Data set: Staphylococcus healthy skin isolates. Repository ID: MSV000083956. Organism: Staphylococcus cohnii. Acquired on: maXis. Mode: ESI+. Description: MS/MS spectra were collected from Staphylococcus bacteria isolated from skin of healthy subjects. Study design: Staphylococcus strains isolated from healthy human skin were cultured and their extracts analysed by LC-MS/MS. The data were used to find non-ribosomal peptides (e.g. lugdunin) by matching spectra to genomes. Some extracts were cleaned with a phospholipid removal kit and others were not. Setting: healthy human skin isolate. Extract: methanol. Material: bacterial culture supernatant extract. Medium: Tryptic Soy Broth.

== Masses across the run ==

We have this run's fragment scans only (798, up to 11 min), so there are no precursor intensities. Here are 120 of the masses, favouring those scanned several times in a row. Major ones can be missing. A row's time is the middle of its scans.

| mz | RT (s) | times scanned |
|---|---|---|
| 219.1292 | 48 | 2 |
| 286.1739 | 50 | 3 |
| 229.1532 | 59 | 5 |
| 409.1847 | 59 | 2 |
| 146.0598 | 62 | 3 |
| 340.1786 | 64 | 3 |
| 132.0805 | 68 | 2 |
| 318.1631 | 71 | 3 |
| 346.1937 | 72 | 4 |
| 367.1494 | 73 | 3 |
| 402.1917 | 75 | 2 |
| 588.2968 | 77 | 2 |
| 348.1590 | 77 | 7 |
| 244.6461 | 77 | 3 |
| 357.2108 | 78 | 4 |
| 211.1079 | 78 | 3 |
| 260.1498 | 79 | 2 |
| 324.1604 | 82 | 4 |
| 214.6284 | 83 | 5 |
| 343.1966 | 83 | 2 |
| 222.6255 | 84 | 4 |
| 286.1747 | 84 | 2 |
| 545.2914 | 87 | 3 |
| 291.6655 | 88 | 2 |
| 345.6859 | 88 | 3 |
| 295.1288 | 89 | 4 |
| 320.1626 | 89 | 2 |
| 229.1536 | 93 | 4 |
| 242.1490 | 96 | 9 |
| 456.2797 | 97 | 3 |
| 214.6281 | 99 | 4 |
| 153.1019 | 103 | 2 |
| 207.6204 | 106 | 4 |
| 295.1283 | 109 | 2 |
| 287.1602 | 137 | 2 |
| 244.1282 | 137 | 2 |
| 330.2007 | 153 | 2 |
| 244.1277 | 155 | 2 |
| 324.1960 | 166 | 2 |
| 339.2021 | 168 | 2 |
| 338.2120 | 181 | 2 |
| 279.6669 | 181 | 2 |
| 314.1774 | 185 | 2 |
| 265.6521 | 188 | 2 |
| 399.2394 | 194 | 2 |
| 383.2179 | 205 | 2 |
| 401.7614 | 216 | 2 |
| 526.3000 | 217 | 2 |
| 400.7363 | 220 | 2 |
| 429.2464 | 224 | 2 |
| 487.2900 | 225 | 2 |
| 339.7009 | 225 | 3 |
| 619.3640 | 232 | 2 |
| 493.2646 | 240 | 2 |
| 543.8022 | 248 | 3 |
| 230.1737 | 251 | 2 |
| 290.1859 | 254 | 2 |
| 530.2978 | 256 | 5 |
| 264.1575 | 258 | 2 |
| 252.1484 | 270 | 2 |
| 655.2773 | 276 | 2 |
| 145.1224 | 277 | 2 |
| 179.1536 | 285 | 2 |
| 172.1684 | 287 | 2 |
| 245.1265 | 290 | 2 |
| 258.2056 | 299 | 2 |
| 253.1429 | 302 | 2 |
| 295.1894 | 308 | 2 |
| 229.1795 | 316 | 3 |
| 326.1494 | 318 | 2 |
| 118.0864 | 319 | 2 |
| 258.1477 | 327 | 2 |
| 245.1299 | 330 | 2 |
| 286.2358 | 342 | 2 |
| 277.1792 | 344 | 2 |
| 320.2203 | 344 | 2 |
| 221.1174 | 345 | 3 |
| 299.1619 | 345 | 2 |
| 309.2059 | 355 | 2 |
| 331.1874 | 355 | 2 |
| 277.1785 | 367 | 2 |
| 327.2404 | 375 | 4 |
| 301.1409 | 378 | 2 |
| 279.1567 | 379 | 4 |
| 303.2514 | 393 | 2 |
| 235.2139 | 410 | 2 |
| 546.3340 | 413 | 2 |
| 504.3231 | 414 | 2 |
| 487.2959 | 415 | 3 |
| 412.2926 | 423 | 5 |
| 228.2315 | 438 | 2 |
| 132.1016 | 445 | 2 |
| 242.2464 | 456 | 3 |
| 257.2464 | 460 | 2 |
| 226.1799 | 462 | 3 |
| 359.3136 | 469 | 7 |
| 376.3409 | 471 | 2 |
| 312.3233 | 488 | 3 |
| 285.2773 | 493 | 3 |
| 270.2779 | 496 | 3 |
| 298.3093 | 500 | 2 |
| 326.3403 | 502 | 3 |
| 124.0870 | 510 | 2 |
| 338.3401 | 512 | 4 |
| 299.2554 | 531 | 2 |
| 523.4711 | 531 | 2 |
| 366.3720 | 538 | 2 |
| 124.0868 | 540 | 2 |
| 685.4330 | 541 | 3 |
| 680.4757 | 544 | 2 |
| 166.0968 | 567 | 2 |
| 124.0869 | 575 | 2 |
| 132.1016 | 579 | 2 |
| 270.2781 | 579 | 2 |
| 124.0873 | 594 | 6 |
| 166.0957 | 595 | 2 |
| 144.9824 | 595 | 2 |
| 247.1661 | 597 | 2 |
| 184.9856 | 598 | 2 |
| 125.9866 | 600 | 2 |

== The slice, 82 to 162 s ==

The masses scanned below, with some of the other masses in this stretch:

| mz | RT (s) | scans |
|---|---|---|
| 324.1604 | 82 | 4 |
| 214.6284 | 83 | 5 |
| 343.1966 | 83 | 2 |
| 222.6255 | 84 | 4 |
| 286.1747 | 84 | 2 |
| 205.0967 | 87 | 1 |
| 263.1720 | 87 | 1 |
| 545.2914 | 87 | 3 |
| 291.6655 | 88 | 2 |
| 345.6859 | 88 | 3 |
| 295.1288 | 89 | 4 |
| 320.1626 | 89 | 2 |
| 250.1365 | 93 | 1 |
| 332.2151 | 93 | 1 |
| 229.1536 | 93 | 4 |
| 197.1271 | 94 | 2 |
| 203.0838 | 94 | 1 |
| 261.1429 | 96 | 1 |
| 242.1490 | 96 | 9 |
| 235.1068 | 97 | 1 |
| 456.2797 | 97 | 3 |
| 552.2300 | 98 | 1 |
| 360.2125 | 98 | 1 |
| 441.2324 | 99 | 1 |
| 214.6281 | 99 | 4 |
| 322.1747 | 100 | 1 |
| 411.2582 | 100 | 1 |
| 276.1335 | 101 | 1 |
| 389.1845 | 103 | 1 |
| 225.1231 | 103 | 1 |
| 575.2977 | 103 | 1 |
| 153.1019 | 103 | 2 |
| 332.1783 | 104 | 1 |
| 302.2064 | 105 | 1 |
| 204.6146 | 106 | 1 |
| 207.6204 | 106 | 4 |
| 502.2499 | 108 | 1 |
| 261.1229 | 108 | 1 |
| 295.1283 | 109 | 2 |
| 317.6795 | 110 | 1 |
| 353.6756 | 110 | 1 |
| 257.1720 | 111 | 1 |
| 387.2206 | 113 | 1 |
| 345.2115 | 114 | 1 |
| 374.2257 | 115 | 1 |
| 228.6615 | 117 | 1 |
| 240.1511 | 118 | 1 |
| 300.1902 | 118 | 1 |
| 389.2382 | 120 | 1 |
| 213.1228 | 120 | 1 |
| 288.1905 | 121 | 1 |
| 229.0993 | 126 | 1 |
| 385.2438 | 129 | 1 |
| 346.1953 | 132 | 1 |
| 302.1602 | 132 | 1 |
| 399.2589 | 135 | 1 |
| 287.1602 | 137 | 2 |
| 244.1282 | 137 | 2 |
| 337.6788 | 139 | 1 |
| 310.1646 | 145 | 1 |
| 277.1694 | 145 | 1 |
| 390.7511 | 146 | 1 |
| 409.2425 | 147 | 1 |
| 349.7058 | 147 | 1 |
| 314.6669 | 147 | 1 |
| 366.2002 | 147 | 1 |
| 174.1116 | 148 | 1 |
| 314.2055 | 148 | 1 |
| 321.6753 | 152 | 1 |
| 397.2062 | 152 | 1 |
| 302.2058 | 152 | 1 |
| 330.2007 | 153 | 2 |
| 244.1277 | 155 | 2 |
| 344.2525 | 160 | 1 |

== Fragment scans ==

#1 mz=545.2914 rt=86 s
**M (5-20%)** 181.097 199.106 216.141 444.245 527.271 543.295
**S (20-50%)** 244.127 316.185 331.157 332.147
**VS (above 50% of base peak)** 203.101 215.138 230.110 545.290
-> Likely formula C23H40N6O9 ([M+H]+, ion C23H41N6O9+).
Candidates for C23H40N6O9 [M+H]+, with the chance of each:
CC(C)C(NC(=O)C1CCCN1C(=O)C(NC(=O)C(CCC(N)=O)NC(=O)C(N)C(C)O)C(C)O)C(=O)O (in silico) (0.11)
CCC(C)C(N)C(=O)NC(C(=O)NC(C(=O)NC(CC(N)=O)C(=O)N1CCCC1C(=O)O)C(C)O)C(C)O (0.09)
other (0.80)
Fragment ions:
545.290 = C23H41N6O9+ precursor
444.245 = C19H34N5O7+
332.147 = C13H22N3O7+
215.138 = C10H19N2O3+
181.097 = C9H13N2O2+

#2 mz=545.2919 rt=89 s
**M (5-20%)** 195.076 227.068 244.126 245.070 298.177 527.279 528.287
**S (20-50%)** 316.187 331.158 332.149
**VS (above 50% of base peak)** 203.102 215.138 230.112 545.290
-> Likely formula C23H40N6O9 ([M+H]+, ion C23H41N6O9+).
Candidates for C23H40N6O9 [M+H]+, with the chance of each:
CC(C)C(NC(=O)C1CCCN1C(=O)C(NC(=O)C(CCC(N)=O)NC(=O)C(N)C(C)O)C(C)O)C(=O)O (in silico) (0.11)
CCC(C)C(N)C(=O)NC(C(=O)NC(C(=O)NC(CC(N)=O)C(=O)N1CCCC1C(=O)O)C(C)O)C(C)O (0.09)
other (0.80)
Fragment ions:
545.290 = C23H41N6O9+ precursor
527.279 = C23H39N6O8+ (H2O lost)
332.149 = C13H22N3O7+
230.112 = C9H16N3O4+
215.138 = C10H19N2O3+
195.076 = C9H11N2O3+

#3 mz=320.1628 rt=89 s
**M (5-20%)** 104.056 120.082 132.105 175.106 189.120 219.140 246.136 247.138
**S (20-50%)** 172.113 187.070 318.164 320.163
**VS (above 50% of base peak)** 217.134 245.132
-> Likely formula C13H25N3O4S ([M+H]+, ion C13H26N3O4S+). Class: Carboxylic acids and derivatives.
Candidates for C13H25N3O4S [M+H]+, with the chance of each:
Met-Leu-Gly, CSCCC(N)C(=O)NC(CC(C)C)C(=O)NCC(=O)O (0.12)
Met-Ile-Gly, CCC(C)C(NC(=O)C(N)CCSC)C(=O)NCC(=O)O (0.11)
other (0.77)
Fragment ions:
320.163 = C13H26N3O4S+ precursor
245.132 = C11H21N2O2S+ (C2H5NO2 lost)
187.070 = C7H11N2O4+
175.106 = C7H15N2O3+
172.113 = C12H14N+
120.082 = C8H10N+

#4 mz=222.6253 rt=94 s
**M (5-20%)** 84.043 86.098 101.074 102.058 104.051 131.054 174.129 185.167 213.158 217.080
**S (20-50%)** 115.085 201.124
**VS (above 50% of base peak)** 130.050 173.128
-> Unassigned.

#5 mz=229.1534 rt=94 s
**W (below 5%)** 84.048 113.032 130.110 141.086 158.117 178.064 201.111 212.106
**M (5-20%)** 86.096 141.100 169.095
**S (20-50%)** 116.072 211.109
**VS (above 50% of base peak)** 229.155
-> Ion formula probably C11H21N2O3+.
Fragment ions:
229.155 = C11H21N2O3+ precursor
169.095 = C8H13N2O2+ (C3H8O lost)
158.117 = C8H16NO2+ (C3H5NO lost)
141.100 = C7H13N2O+ (C4H8O2 lost)
116.072 = C5H10NO2+
86.096 = C5H12N+

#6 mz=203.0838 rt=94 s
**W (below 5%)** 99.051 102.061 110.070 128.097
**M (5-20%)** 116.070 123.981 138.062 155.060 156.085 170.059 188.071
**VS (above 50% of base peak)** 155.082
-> Likely formula C8H14N2O2S ([M+H]+, ion C8H15N2O2S+). A better scan would help confirm this.
Fragment ions:
155.082 = C7H11N2O2+ (CH4S lost)
116.070 = C5H10NO2+ (C3H5NS lost)

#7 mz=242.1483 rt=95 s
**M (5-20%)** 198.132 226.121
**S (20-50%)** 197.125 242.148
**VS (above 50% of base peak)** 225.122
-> Likely formula C11H19N3O3 ([M+H]+, ion C11H20N3O3+). A better scan would help confirm this.
Fragment ions:
242.148 = C11H20N3O3+ precursor
225.122 = C11H17N2O3+ (NH3 lost)

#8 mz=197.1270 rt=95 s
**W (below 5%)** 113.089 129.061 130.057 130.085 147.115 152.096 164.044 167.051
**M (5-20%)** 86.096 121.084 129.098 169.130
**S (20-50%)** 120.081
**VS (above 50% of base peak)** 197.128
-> Ion formula C10H17N2O2+; adduct and structure open. A better scan would help confirm this.

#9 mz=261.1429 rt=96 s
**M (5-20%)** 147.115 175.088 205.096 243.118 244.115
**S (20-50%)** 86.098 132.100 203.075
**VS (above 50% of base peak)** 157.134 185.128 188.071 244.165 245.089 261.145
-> Likely formula C11H20N2O5 ([M+H]+, ion C11H21N2O5+). A better scan would help confirm this.
Fragment ions:
261.145 = C11H21N2O5+ precursor
244.115 = C11H18NO5+ (NH3 lost)
185.128 = C9H17N2O2+ (C2H4O3 lost)
175.088 = C10H11N2O+
157.134 = C8H17N2O+
132.100 = C6H14NO2+
86.098 = C5H12N+

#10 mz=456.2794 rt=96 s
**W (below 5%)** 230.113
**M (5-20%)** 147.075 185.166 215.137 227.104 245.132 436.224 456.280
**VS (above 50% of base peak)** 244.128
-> Likely formula C21H37N5O6 ([M+H]+, ion C21H38N5O6+).
Candidates for C21H37N5O6 [M+H]+, with the chance of each:
CCC(C)C(N)C(=O)NC(C(=O)N1CCCC1C(=O)NC(CCC(N)=O)C(=O)O)C(C)C (in silico) (0.06)
CC(C)CC(N)C(=O)NC(C(=O)N1CCCC1C(=O)NC(CCC(N)=O)C(=O)O)C(C)C (in silico) (0.04)
other (0.90)
Fragment ions:
456.280 = C21H38N5O6+ precursor
244.128 = C10H18N3O4+
230.113 = C9H16N3O4+
185.166 = C10H21N2O+

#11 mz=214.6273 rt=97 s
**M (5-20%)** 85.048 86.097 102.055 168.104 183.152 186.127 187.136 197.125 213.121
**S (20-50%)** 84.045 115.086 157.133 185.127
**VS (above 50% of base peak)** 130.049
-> No confident match or formula.

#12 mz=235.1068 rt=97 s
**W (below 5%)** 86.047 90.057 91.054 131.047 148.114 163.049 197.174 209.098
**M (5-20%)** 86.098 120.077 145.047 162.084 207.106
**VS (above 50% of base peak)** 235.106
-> Ion formula probably C12H15N2O3+. A better scan would help confirm this.

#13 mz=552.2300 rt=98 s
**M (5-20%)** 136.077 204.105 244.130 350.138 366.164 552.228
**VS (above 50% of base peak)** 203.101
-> Tentatively CC(NC(=O)C(N)CC(=O)O)C(=O)NC(Cc1ccc(O)cc1)C(=O)N1CCCC1C(=O)NC(CO)C(=O)O or a related isomer (C24H33N5O10, [M+H]+). Class: Polypeptides.
Fragment ions:
552.228 = C24H34N5O10+ precursor
350.138 = C21H20NO4+
244.130 = C10H18N3O4+
203.101 = C8H15N2O4+
136.077 = C8H10NO+

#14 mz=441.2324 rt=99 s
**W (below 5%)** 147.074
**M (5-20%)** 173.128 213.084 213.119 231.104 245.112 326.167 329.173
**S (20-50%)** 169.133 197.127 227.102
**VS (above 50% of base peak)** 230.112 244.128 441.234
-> Likely formula C20H32N4O7 ([M+H]+, ion C20H33N4O7+).
Candidates for C20H32N4O7 [M+H]+, with the chance of each:
CC(C)C(NC(=O)C1CCCN1)C(=O)NC(CCC(=O)O)C(=O)N1CCCC1C(=O)O (in silico) (0.11)
other (0.89)
Fragment ions:
441.234 = C20H33N4O7+ precursor
326.167 = C15H24N3O5+
245.112 = C10H17N2O5+
244.128 = C10H18N3O4+
230.112 = C9H16N3O4+
227.102 = C10H15N2O4+
213.119 = C5H17N4O5+
197.127 = C10H17N2O2+
173.128 = C8H17N2O2+
169.133 = C9H17N2O+
147.074 = C5H11N2O3+

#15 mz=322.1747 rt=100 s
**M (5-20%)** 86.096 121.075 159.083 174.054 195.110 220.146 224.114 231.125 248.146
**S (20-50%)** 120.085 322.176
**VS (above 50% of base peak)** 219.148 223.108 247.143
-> Likely formula C16H23N3O4 ([M+H]+, ion C16H24N3O4+).
Candidates for C16H23N3O4 [M+H]+, with the chance of each:
Val-Phe-Gly, CC(C)C(N)C(=O)NC(Cc1ccccc1)C(=O)NCC(=O)O (0.17)
Phe-Val-Gly, CC(C)C(NC(=O)C(N)Cc1ccccc1)C(=O)NCC(=O)O (0.14)
CCCC(N)C(=O)NC(Cc1ccccc1)C(=O)NCC(=O)O (in silico) (0.05)
other (0.64)
Fragment ions:
322.176 = C16H24N3O4+ precursor
247.143 = C14H19N2O2+ (C2H5NO2 lost)
223.108 = C11H15N2O3+ (C5H9NO lost)
219.148 = C13H19N2O+
195.110 = C10H15N2O2+
174.054 = C10H8NO2+
121.075 = C7H9N2+
86.096 = C5H12N+

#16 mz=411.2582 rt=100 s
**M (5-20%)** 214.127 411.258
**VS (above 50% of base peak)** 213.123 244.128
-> Likely CC(C)C(N)C(=O)NC(C(=O)N1CCCC1C(=O)N1CCCC1C(=O)O)C(C)C or a close isomer (C20H34N4O5, [M+H]+).
Fragment ions:
411.258 = C20H35N4O5+ precursor
244.128 = C10H18N3O4+
213.123 = C10H17N2O3+

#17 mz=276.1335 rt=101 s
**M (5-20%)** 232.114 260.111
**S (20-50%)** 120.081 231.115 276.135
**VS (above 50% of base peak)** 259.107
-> Tentatively Cyclo(S-Phe-S-Gln), NC(=O)CCC1NC(=O)C(Cc2ccccc2)NC1=O or a related isomer (C14H17N3O3, [M+H]+).
Fragment ions:
276.135 = C14H18N3O3+ precursor
259.107 = C14H15N2O3+ (NH3 lost)
231.115 = C13H15N2O2+ (CH3NO lost)
120.081 = C8H10N+

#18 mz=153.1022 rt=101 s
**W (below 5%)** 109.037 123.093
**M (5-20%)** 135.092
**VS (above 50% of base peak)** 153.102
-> Likely formula C8H12N2O ([M+H]+, ion C8H13N2O+).
Candidates for C8H12N2O [M+H]+, with the chance of each:
CCc1ncc(CO)nc1C (in silico) (0.11)
(4-amino-2,6-dimethyl-3-pyridinyl)methanol, Cc1cc(N)c(CO)c(C)n1 (0.06)
CCc1nc(CO)cnc1C (in silico) (0.03)
other (0.80)
Fragment ions:
153.102 = C8H13N2O+ precursor
135.092 = C8H11N2+ (H2O lost)
123.093 = C7H11N2+ (CH2O lost)

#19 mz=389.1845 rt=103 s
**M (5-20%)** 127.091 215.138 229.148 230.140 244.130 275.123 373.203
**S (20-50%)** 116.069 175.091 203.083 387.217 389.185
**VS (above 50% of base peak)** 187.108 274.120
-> Likely formula C16H28N4O5S ([M+H]+, ion C16H29N4O5S+). Class: Polypeptides.
Candidates for C16H28N4O5S [M+H]+, with the chance of each:
CSCCC(NC(=O)C(C)N)C(=O)NC(C)C(=O)N1CCCC1C(=O)O (in silico) (0.08)
CSCCC(N)C(=O)NC(C)C(=O)NC(C)C(=O)N1CCCC1C(=O)O (in silico) (0.03)
other (0.89)
Fragment ions:
389.185 = C16H29N4O5S+ precursor
230.140 = C11H20NO4+
229.148 = C10H21N4S+
215.138 = C10H19N2O3+
187.108 = C8H15N2O3+
175.091 = C7H15N2OS+
116.069 = C5H10NO2+

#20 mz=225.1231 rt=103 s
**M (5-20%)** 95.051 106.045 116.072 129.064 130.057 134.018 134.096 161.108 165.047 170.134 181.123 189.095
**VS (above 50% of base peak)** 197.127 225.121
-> Ion formula probably C11H17N2O3+. A better scan would help confirm this.
Fragment ions:
225.121 = C11H17N2O3+ precursor
197.127 = C10H17N2O2+ (CO lost)
161.108 = C10H13N2+ (CH2O2 + H2O lost)
134.096 = C9H12N+ (C2H5NO3 lost)
129.064 = C5H9N2O2+ (C6H8O lost)
116.072 = C5H10NO2+
95.051 = C6H7O+

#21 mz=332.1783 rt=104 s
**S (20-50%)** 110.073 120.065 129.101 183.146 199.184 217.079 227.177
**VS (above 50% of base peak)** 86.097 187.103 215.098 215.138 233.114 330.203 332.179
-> Precursor loses C8H13NO5 to 129.101. Small ions: 120.065 C4H10NO3+, 86.097 C5H12N+.

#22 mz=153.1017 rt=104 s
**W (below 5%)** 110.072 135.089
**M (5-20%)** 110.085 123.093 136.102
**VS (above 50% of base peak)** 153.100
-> Likely formula C8H12N2O ([M+H]+, ion C8H13N2O+).
Candidates for C8H12N2O [M+H]+, with the chance of each:
CCc1cncc(CCO)n1 (in silico) (0.10)
CCc1cnc(CCO)cn1 (in silico) (0.04)
Cc1cnc(CCO)c(C)n1 (in silico) (0.04)
other (0.82)
Fragment ions:
153.100 = C8H13N2O+ precursor
123.093 = C7H11N2+ (CH2O lost)

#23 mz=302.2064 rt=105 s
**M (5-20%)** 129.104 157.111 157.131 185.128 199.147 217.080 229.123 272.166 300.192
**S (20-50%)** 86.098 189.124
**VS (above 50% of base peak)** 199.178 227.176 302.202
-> Precursor loses C2H5NO2 to 227.176. Small ions: 86.098 C5H12N+. Tentative formulas, best first: C14H28N3O4+ 0.16.

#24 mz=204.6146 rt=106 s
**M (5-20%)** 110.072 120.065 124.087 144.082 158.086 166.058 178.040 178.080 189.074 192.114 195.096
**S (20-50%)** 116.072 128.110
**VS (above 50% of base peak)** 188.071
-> No annotation.

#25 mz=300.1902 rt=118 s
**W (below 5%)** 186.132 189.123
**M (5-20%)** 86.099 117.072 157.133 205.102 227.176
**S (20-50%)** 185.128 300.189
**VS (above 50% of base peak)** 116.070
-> Likely formula C14H25N3O4 ([M+H]+, ion C14H26N3O4+).
Candidates for C14H25N3O4 [M+H]+, with the chance of each:
Leu-Ala-Pro, CC(C)CC(N)C(=O)NC(C)C(=O)N1CCCC1C(=O)O (0.06)
Ala-Ile-Pro, CCC(C)C(NC(=O)C(C)N)C(=O)N1CCCC1C(=O)O (0.04)
Ile-Ala-Pro, CCC(C)C(N)C(=O)NC(C)C(=O)N1CCCC1C(=O)O (0.03)
other (0.87)
Fragment ions:
300.189 = C14H26N3O4+ precursor
227.176 = C12H23N2O2+ (C2H3NO2 lost)
189.123 = C8H17N2O3+
185.128 = C9H17N2O2+
157.133 = C8H17N2O+
116.070 = C5H10NO2+

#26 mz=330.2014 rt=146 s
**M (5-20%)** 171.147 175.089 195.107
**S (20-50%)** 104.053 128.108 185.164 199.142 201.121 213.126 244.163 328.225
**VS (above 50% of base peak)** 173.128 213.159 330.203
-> Likely formula C15H27N3O5 ([M+H]+, ion C15H28N3O5+).
Fragment ions:
330.203 = C15H28N3O5+ precursor
244.163 = C11H22N3O3+ (C4H6O2 lost)
213.159 = C11H21N2O2+
201.121 = C9H17N2O3+
199.142 = C10H19N2O2+
185.164 = C10H21N2O+
173.128 = C8H17N2O2+
171.147 = C9H19N2O+
128.108 = C7H14NO+

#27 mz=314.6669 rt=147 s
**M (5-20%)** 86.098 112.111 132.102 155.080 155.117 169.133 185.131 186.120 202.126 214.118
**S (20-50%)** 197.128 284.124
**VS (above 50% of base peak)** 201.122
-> Small ions: 112.111 C7H14N+, 86.098 C5H12N+.

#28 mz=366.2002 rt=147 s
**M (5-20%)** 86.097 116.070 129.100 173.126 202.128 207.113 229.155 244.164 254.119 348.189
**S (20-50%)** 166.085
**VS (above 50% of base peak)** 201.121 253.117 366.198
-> Ion formula probably C18H28N3O5+.
Candidates for C18H27N3O5 [M+H]+, with the chance of each:
Leu-Ser-Phe, CC(C)CC(N)C(=O)NC(CO)C(=O)NC(Cc1ccccc1)C(=O)O (0.18)
Ser-Leu-Phe, CC(C)CC(NC(=O)C(N)CO)C(=O)NC(Cc1ccccc1)C(=O)O (0.15)
Ser-Ile-Phe, CCC(C)C(NC(=O)C(N)CO)C(=O)NC(Cc1ccccc1)C(=O)O (0.08)
Ile-Ser-Phe, CCC(C)C(N)C(=O)NC(CO)C(=O)NC(Cc1ccccc1)C(=O)O (0.06)
CC(C)CC(NC(=O)C(O)CN)C(=O)NC(Cc1ccccc1)C(=O)O (0.05)
other (0.48)
Fragment ions:
366.198 = C18H28N3O5+ precursor
348.189 = C18H26N3O4+ (H2O lost)
253.117 = C12H17N2O4+
244.164 = C11H22N3O3+
229.155 = C11H21N2O3+
207.113 = C11H15N2O2+
201.121 = C9H17N2O3+
173.126 = C8H17N2O2+
166.085 = C9H12NO2+
116.070 = C5H10NO2+
86.097 = C5H12N+

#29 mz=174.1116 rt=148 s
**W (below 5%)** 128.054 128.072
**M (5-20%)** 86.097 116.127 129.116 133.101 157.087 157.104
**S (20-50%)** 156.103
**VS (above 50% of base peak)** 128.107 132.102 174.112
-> C8H15NO3, [M+H]+: N-acetyl-l-leucine or an isomer (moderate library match). CC(=O)NC(CC(C)C)C(=O)O. (Carboxylic acids and derivatives).
Fragment ions:
174.112 = C8H16NO3+ precursor
156.103 = C8H14NO2+ (H2O lost)
132.102 = C6H14NO2+ (C2H2O lost)
128.107 = C7H14NO+ (CH2O2 lost)
86.097 = C5H12N+ (C3H4O3 lost)

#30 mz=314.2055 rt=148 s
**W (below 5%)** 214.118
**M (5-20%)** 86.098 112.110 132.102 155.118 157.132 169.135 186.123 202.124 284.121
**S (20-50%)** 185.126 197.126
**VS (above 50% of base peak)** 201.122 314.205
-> Ion formula C15H28N3O4+; adduct and structure open. A better scan would help confirm this.
Fragment ions:
314.205 = C15H28N3O4+ precursor
214.118 = C9H16N3O3+
201.122 = C9H17N2O3+
197.126 = C10H17N2O2+
186.123 = C8H16N3O2+
185.126 = C9H17N2O2+
157.132 = C8H17N2O+
155.118 = C8H15N2O+
132.102 = C6H14NO2+
112.110 = C7H14N+
86.098 = C5H12N+

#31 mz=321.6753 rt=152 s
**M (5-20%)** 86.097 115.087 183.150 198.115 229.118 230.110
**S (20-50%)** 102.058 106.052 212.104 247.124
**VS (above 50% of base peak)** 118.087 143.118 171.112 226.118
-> Small ions: 118.087 C5H12NO2+, 115.087 C5H11N2O+, 86.097 C5H12N+.

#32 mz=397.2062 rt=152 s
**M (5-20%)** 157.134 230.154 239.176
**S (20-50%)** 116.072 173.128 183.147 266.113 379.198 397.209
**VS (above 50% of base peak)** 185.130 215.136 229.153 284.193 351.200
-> Likely formula C18H28N4O6 ([M+H]+, ion C18H29N4O6+).
Candidates for C18H28N4O6 [M+H]+, with the chance of each:
CCC(C)C(NC(=O)C1CCCN1C(=O)CNC(=O)C1CCC(=O)N1)C(=O)O (in silico) (0.06)
CC(C)CC(NC(=O)C1CCCN1C(=O)CNC(=O)C1CCC(=O)N1)C(=O)O (in silico) (0.04)
other (0.90)
Fragment ions:
397.209 = C18H29N4O6+ precursor
379.198 = C18H27N4O5+ (H2O lost)
351.200 = C17H27N4O4+ (CH2O2 lost)
284.193 = C14H26N3O3+
266.113 = C12H16N3O4+
239.176 = C13H23N2O2+
230.154 = C15H20NO+
229.153 = C11H21N2O3+
183.147 = C10H19N2O+
173.128 = C8H17N2O2+
157.134 = C8H17N2O+
116.072 = C5H10NO2+

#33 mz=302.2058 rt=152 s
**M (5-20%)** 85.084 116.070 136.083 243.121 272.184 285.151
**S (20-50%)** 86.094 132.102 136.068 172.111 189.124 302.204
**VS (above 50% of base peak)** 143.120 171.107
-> Ion formula C14H28N3O4+; adduct and structure open. A better scan would help confirm this. Some main peaks are unassigned, so the spectrum may be mixed.

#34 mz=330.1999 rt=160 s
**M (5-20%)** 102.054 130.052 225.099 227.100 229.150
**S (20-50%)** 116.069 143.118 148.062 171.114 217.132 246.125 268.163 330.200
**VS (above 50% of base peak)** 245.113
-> Likely formula C15H27N3O5 ([M+H]+, ion C15H28N3O5+).
Fragment ions:
330.200 = C15H28N3O5+ precursor
268.163 = C13H22N3O3+ (C2H6O2 lost)
246.125 = C13H16N3O2+
245.113 = C10H17N2O5+ (C5H11N lost)
227.100 = C10H15N2O4+
217.132 = C13H17N2O+
171.114 = C8H15N2O2+
148.062 = C5H10NO4+
143.118 = C7H15N2O+
116.069 = C5H10NO2+
102.054 = C4H8NO2+

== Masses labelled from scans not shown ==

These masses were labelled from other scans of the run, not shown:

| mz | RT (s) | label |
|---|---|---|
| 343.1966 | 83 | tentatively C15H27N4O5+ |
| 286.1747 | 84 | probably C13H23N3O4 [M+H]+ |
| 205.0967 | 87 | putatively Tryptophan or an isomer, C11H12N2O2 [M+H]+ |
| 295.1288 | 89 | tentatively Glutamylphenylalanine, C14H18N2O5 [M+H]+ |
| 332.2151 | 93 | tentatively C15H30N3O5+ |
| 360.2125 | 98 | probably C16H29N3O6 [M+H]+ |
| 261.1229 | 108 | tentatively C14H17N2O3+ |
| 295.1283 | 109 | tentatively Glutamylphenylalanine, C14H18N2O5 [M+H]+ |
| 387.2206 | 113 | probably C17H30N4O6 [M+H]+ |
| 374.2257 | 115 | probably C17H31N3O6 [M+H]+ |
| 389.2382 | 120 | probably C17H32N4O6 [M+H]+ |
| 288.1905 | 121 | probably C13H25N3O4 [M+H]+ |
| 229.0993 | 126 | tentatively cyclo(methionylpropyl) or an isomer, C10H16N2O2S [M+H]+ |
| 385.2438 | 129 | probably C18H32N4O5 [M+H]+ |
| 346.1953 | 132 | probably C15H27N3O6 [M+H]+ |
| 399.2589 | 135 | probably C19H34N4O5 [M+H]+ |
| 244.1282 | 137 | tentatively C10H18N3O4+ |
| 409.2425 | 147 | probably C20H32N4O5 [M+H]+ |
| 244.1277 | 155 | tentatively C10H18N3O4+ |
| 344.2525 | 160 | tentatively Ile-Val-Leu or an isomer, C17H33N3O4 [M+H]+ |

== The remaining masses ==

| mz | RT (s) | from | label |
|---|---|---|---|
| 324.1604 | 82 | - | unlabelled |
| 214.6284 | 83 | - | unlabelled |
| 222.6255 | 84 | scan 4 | unlabelled |
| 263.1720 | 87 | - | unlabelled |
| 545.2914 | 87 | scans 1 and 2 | probably C23H40N6O9 [M+H]+ |
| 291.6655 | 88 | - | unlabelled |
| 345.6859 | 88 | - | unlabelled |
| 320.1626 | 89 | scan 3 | probably C13H25N3O4S [M+H]+ |
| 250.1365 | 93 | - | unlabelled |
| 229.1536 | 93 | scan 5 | tentatively C11H21N2O3+ |
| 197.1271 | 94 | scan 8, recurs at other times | probably C10H17N2O2+ (perhaps background, or a peak's tail) |
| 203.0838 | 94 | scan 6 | probably C8H14N2O2S [M+H]+ |
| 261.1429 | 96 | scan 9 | probably C11H20N2O5 [M+H]+ |
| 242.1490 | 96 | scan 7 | probably C11H19N3O3 [M+H]+ |
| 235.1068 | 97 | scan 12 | tentatively C12H15N2O3+ |
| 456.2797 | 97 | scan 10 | probably C21H37N5O6 [M+H]+ |
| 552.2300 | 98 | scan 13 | tentatively CC(NC(=O)C(N)CC(=O)O)C(=O)NC(Cc1ccc(O)cc1)C(=O)N1CCCC1C(=O)NC(CO)C(=O)O or an isomer, C24H33N5O10 [M+H]+ |
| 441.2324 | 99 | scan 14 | probably C20H32N4O7 [M+H]+ |
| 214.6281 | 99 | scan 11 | unlabelled |
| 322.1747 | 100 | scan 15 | probably C16H23N3O4 [M+H]+ |
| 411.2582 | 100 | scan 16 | likely CC(C)C(N)C(=O)NC(C(=O)N1CCCC1C(=O)N1CCCC1C(=O)O)C(C)C or an isomer, C20H34N4O5 [M+H]+ |
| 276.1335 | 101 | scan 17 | tentatively Cyclo(S-Phe-S-Gln) or an isomer, C14H17N3O3 [M+H]+ |
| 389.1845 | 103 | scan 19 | probably C16H28N4O5S [M+H]+ |
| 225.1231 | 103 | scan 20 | tentatively C11H17N2O3+ |
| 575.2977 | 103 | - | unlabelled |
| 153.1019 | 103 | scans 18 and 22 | probably C8H12N2O [M+H]+ |
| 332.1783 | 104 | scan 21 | unlabelled |
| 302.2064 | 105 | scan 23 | unlabelled |
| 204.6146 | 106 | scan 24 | unlabelled |
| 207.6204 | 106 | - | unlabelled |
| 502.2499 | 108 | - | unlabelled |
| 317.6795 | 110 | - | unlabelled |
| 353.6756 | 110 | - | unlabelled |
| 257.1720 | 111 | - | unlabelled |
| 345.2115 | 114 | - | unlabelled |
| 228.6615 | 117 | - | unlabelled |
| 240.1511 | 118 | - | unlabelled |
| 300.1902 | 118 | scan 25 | probably C14H25N3O4 [M+H]+ |
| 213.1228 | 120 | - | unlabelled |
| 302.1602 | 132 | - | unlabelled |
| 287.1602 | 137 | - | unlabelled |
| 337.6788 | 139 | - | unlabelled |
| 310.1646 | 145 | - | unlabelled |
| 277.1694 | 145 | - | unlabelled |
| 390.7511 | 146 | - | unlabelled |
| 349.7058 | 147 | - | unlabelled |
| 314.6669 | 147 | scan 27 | unlabelled |
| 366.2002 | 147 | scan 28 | tentatively C18H28N3O5+ |
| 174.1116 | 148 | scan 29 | tentatively N-acetyl-l-leucine or an isomer, C8H15NO3 [M+H]+ |
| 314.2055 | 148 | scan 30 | probably C15H28N3O4+ |
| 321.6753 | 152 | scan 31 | unlabelled |
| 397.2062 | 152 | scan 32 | probably C18H28N4O6 [M+H]+ |
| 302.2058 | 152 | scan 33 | probably C14H28N3O4+ (the spectrum may be mixed) |
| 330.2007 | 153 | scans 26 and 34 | probably C15H27N3O5 [M+H]+ |